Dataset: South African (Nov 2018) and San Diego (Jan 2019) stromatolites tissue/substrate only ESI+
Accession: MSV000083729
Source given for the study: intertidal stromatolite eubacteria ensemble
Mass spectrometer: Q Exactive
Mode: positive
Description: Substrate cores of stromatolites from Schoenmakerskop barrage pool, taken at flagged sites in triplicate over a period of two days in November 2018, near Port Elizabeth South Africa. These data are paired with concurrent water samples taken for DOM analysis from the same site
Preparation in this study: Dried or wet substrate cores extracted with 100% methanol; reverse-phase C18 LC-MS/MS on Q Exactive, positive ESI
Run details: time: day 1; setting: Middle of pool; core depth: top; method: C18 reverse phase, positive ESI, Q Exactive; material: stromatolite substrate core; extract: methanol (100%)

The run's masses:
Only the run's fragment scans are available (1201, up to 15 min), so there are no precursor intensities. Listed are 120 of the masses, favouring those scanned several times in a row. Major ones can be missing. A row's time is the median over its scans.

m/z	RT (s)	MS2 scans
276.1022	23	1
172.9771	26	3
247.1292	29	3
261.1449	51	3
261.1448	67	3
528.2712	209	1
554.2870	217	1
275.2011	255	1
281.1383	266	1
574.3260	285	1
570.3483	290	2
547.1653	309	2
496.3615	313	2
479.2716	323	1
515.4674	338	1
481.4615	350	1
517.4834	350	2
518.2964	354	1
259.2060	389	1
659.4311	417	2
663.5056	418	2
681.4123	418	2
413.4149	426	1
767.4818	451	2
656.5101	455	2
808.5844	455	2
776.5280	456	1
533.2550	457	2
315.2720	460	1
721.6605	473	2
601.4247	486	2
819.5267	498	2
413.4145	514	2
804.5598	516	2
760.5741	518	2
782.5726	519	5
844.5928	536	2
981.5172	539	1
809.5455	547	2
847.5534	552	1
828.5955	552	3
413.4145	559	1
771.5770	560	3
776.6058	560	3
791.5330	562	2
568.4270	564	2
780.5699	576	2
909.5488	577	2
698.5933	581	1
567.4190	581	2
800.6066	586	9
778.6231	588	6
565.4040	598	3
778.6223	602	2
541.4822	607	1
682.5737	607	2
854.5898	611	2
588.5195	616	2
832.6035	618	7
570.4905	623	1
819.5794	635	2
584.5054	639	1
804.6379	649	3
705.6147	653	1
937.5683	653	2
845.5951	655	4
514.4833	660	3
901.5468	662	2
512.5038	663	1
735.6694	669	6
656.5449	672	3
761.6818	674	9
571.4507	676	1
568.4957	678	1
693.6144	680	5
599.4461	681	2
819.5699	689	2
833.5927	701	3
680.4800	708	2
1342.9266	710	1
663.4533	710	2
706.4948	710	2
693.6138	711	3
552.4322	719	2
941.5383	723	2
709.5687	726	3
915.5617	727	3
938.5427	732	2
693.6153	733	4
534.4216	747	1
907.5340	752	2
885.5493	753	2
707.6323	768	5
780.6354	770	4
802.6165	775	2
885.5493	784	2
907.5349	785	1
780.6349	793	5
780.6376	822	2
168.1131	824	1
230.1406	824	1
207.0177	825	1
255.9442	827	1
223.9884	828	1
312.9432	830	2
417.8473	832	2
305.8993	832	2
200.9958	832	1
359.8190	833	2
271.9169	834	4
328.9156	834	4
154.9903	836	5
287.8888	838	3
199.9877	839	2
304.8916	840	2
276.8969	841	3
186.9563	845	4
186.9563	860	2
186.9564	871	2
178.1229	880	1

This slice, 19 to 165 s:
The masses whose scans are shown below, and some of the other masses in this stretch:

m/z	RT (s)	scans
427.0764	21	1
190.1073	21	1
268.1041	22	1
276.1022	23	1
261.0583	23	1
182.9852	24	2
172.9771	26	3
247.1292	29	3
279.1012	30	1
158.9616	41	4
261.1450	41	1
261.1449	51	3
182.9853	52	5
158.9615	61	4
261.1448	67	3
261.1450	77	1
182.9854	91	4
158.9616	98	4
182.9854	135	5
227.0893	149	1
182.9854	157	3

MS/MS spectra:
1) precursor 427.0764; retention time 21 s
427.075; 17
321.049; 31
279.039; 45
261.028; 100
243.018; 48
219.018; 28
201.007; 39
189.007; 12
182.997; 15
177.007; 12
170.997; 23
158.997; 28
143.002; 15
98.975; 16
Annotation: Likely metal adduct ion. Estimated probability 0.58.

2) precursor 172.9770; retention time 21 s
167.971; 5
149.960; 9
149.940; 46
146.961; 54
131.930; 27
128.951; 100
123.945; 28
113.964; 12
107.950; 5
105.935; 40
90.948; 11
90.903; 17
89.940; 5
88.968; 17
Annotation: Likely inorganic or metal-containing ion. Estimated probability 0.80.

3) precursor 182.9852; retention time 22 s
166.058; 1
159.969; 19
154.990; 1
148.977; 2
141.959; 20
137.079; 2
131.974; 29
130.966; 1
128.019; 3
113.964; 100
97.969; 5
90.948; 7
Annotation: Likely inorganic or metal-containing ion. Estimated probability 0.80.

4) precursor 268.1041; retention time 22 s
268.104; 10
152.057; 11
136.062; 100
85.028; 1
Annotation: Tentatively Adenosine, Nc1ncnc2c1ncn2C1OC(CO)C(O)C1O (C10H13N5O4, [M+H]+). Estimated probability 0.68.
Annotated peaks:
136.062 C5H6N5+
152.057 C5H6N5O+
268.104 precursor
Ranked candidates for C10H13N5O4 [M+H]+:
Adenosine, Nc1ncnc2c1ncn2C1OC(CO)C(O)C1O, p=68%
not listed, p=32%

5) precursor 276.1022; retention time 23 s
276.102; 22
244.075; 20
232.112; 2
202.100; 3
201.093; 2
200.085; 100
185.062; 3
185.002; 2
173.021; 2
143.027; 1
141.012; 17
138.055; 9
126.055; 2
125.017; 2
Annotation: Neutral losses: CH4O to 244.075. Formula candidates: C10H18N3O4S+ 0.09.

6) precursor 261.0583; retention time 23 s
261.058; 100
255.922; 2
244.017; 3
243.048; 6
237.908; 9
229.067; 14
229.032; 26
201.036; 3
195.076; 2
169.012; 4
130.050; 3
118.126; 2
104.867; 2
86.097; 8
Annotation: Neutral losses: H2O to 243.048, CH4O to 229.032, C2H4O2 to 201.036. Fragments with one fitting formula: 130.050 C5H8NO3+.

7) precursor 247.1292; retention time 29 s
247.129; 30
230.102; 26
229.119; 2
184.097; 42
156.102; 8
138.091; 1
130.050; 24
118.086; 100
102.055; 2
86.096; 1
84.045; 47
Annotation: [M+H]+ of C10H18N2O5, probably gamma-glutamylvaline, CC(C)C(NC(=O)CCC(N)C(=O)O)C(=O)O. Estimated probability 0.72.
Annotated peaks:
84.045 C4H6NO+
118.086 C5H12NO2+
130.050 C5H8NO3+
156.102 C8H14NO2+ (loss of C2H5NO3)
184.097 C9H14NO3+ (loss of CH5NO2)
230.102 C10H16NO5+ (loss of NH3)
247.129 precursor
Ranked candidates for C10H18N2O5 [M+H]+:
gamma-glutamylvaline, CC(C)C(NC(=O)CCC(N)C(=O)O)C(=O)O, p=72%
2-amino-5-[[(1S)-1-carboxybutyl]amino]-5-oxopentanoic acid, CCCC(NC(=O)CCC(N)C(=O)O)C(=O)O, p=8%
not listed, p=20%

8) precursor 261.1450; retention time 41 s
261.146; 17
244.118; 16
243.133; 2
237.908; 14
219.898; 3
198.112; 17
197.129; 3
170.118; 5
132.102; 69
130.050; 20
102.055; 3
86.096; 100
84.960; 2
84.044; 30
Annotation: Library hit: gamma-Glutamylleucine; C11H20N2O5; [M+H]+; CC(C)CC(NC(=O)CCC(N)C(=O)O)C(=O)O. No standard was run, so an isomer is possible.
Annotated peaks:
84.044 C4H6NO+
86.096 C5H12N+
102.055 C4H8NO2+
130.050 C5H8NO3+
132.102 C6H14NO2+
170.118 C9H16NO2+ (loss of C2H5NO3)
198.112 C10H16NO3+ (loss of CH5NO2)
243.133 C11H19N2O4+ (loss of H2O)
244.118 C11H18NO5+ (loss of NH3)
261.146 precursor

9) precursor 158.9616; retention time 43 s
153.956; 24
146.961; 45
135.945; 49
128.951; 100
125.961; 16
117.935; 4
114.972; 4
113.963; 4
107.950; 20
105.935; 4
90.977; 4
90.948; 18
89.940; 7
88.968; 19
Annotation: Likely salt cluster ion. Estimated probability 0.80.

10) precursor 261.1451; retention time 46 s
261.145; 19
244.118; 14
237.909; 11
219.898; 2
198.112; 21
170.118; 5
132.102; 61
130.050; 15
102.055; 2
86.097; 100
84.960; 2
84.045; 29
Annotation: Putatively gamma-Glutamylleucine (C11H20N2O5, [M+H]+): CC(C)CC(NC(=O)CCC(N)C(=O)O)C(=O)O Stereochemistry is not determined.
Annotated peaks:
84.045 C4H6NO+
86.097 C5H12N+
102.055 C4H8NO2+
130.050 C5H8NO3+
132.102 C6H14NO2+
170.118 C9H16NO2+ (loss of C2H5NO3)
198.112 C10H16NO3+ (loss of CH5NO2)
244.118 C11H18NO5+ (loss of NH3)
261.145 precursor

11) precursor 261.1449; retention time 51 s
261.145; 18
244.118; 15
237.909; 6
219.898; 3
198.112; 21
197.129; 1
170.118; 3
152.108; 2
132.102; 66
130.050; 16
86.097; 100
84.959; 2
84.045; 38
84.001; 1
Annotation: [M+H]+ of gamma-Glutamylleucine (C11H20N2O5); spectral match. CC(C)CC(NC(=O)CCC(N)C(=O)O)C(=O)O No standard was run, so an isomer is possible.
Annotated peaks:
84.045 C4H6NO+
86.097 C5H12N+
130.050 C5H8NO3+
132.102 C6H14NO2+
152.108 C9H14NO+
170.118 C9H16NO2+ (loss of C2H5NO3)
198.112 C10H16NO3+ (loss of CH5NO2)
244.118 C11H18NO5+ (loss of NH3)
261.145 precursor

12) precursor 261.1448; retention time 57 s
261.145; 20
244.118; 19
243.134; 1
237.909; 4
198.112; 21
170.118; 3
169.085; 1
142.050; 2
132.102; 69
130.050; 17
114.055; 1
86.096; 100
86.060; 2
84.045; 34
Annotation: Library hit: gamma-Glutamylleucine; C11H20N2O5; [M+H]+; CC(C)CC(NC(=O)CCC(N)C(=O)O)C(=O)O. Isomers are not excluded.
Annotated peaks:
84.045 C4H6NO+
86.060 C4H8NO+
86.096 C5H12N+
130.050 C5H8NO3+
132.102 C6H14NO2+
142.050 C6H8NO3+
169.085 C9H13O3+ (loss of C2H8N2O2)
170.118 C9H16NO2+ (loss of C2H5NO3)
198.112 C10H16NO3+ (loss of CH5NO2)
243.134 C11H19N2O4+ (loss of H2O)
244.118 C11H18NO5+ (loss of NH3)
261.145 precursor

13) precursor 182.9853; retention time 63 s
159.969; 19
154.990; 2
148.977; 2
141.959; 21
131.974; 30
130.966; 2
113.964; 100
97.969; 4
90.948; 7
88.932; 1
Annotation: Likely inorganic or metal-containing ion. Estimated probability 0.80.

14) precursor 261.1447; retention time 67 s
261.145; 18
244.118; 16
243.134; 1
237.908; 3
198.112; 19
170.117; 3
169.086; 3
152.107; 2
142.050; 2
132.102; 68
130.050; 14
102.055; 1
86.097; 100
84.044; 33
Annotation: Putatively gamma-Glutamylleucine (C11H20N2O5, [M+H]+): CC(C)CC(NC(=O)CCC(N)C(=O)O)C(=O)O A positional isomer or stereoisomer could give the same spectrum.
Annotated peaks:
84.044 C4H6NO+
86.097 C5H12N+
102.055 C4H8NO2+
130.050 C5H8NO3+
132.102 C6H14NO2+
142.050 C6H8NO3+
152.107 C9H14NO+
169.086 C9H13O3+ (loss of C2H8N2O2)
170.117 C9H16NO2+ (loss of C2H5NO3)
198.112 C10H16NO3+ (loss of CH5NO2)
243.134 C11H19N2O4+ (loss of H2O)
244.118 C11H18NO5+ (loss of NH3)
261.145 precursor

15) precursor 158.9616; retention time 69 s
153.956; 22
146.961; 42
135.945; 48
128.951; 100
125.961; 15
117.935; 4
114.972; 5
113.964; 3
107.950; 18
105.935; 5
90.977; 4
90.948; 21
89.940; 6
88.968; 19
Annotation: Likely salt cluster ion. Estimated probability 0.80.

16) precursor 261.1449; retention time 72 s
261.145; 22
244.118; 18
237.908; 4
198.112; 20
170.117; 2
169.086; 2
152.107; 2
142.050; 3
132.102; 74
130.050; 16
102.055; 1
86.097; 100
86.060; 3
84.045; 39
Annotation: [M+H]+ of gamma-Glutamylleucine (C11H20N2O5); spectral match. CC(C)CC(NC(=O)CCC(N)C(=O)O)C(=O)O A positional isomer or stereoisomer could give the same spectrum.
Annotated peaks:
84.045 C4H6NO+
86.060 C4H8NO+
86.097 C5H12N+
102.055 C4H8NO2+
130.050 C5H8NO3+
132.102 C6H14NO2+
142.050 C6H8NO3+
152.107 C9H14NO+
169.086 C9H13O3+ (loss of C2H8N2O2)
170.117 C9H16NO2+ (loss of C2H5NO3)
198.112 C10H16NO3+ (loss of CH5NO2)
244.118 C11H18NO5+ (loss of NH3)
261.145 precursor

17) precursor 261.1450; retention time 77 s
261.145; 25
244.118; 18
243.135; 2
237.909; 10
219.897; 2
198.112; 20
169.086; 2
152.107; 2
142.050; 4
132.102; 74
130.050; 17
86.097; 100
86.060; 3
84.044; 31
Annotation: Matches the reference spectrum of gamma-Glutamylleucine. Formula C11H20N2O5, ion [M+H]+, structure CC(C)CC(NC(=O)CCC(N)C(=O)O)C(=O)O. A positional isomer or stereoisomer could give the same spectrum.
Annotated peaks:
84.044 C4H6NO+
86.060 C4H8NO+
86.097 C5H12N+
130.050 C5H8NO3+
132.102 C6H14NO2+
142.050 C6H8NO3+
152.107 C9H14NO+
169.086 C9H13O3+ (loss of C2H8N2O2)
198.112 C10H16NO3+ (loss of CH5NO2)
243.135 C11H19N2O4+ (loss of H2O)
244.118 C11H18NO5+ (loss of NH3)
261.145 precursor

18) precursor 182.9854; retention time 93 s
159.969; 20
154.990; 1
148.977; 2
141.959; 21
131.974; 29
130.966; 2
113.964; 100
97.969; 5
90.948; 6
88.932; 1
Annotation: Likely inorganic or metal-containing ion. Estimated probability 0.80.

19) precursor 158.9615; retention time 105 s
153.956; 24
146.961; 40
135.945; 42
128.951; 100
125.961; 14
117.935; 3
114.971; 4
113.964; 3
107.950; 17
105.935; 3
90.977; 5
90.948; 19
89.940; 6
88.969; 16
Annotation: Likely salt cluster ion. Estimated probability 0.80.

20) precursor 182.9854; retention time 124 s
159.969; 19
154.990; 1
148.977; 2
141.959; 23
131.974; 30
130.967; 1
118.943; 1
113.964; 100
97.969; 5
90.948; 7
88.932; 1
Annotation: Likely inorganic or metal-containing ion. Estimated probability 0.80.

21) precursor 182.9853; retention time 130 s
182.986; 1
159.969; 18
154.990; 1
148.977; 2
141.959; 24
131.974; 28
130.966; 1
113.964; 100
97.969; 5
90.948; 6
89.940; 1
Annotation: Likely inorganic or metal-containing ion. Estimated probability 0.80.

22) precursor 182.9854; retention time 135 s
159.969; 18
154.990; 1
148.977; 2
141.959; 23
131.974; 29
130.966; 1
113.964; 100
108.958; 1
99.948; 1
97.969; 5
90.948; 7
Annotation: Likely inorganic or metal-containing ion. Estimated probability 0.80.

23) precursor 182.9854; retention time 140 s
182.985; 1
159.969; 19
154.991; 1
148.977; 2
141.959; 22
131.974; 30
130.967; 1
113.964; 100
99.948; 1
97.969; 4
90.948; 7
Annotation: Likely inorganic or metal-containing ion. Estimated probability 0.80.

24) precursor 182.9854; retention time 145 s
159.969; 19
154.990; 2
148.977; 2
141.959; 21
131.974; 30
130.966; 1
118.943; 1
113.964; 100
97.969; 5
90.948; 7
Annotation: Likely inorganic or metal-containing ion. Estimated probability 0.80.

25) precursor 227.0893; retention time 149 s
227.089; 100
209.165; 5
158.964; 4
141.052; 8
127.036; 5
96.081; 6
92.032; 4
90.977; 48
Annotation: Composition C9H16NaO5+; not identified further. Another ion of the same compound would help confirm this.

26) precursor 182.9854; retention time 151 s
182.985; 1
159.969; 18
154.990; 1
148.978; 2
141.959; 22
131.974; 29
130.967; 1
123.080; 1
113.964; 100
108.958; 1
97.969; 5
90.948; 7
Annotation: Likely inorganic or metal-containing ion. Estimated probability 0.80.

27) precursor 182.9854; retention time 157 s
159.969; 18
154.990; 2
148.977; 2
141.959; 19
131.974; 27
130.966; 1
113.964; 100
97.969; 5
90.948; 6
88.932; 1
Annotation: Likely inorganic or metal-containing ion. Estimated probability 0.80.

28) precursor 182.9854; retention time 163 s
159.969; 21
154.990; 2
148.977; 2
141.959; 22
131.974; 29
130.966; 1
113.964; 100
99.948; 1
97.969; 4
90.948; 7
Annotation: Likely inorganic or metal-containing ion. Estimated probability 0.80.

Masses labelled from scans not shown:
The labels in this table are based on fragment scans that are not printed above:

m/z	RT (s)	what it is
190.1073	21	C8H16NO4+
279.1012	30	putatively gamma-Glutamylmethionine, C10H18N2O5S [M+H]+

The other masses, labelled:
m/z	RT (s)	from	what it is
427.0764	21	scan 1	probably a metal adduct ion
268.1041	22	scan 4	tentatively Adenosine, C10H13N5O4 [M+H]+
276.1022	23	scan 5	no label
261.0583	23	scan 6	no label
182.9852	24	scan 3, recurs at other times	probably an inorganic or metal-containing ion (perhaps background, or a peak's tail)
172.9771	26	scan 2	probably an inorganic or metal-containing ion
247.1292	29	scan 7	likely gamma-glutamylvaline, C10H18N2O5 [M+H]+
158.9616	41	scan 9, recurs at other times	probably a salt cluster ion (perhaps background, or a peak's tail)
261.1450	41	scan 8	putatively gamma-Glutamylleucine or an isomer, C11H20N2O5 [M+H]+
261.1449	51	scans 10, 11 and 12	putatively gamma-Glutamylleucine or an isomer, C11H20N2O5 [M+H]+
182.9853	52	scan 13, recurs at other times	probably an inorganic or metal-containing ion (perhaps background, or a peak's tail)
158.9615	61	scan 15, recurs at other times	probably a salt cluster ion (perhaps background, or a peak's tail)
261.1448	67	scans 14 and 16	putatively gamma-Glutamylleucine or an isomer, C11H20N2O5 [M+H]+
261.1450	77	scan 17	putatively gamma-Glutamylleucine or an isomer, C11H20N2O5 [M+H]+
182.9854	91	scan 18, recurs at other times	probably an inorganic or metal-containing ion (perhaps background, or a peak's tail)
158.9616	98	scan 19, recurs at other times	probably a salt cluster ion (perhaps background, or a peak's tail)
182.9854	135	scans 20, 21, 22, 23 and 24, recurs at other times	probably an inorganic or metal-containing ion (perhaps background, or a peak's tail)
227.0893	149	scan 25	probably C9H16NaO5+
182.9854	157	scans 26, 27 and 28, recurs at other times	probably an inorganic or metal-containing ion (perhaps background, or a peak's tail)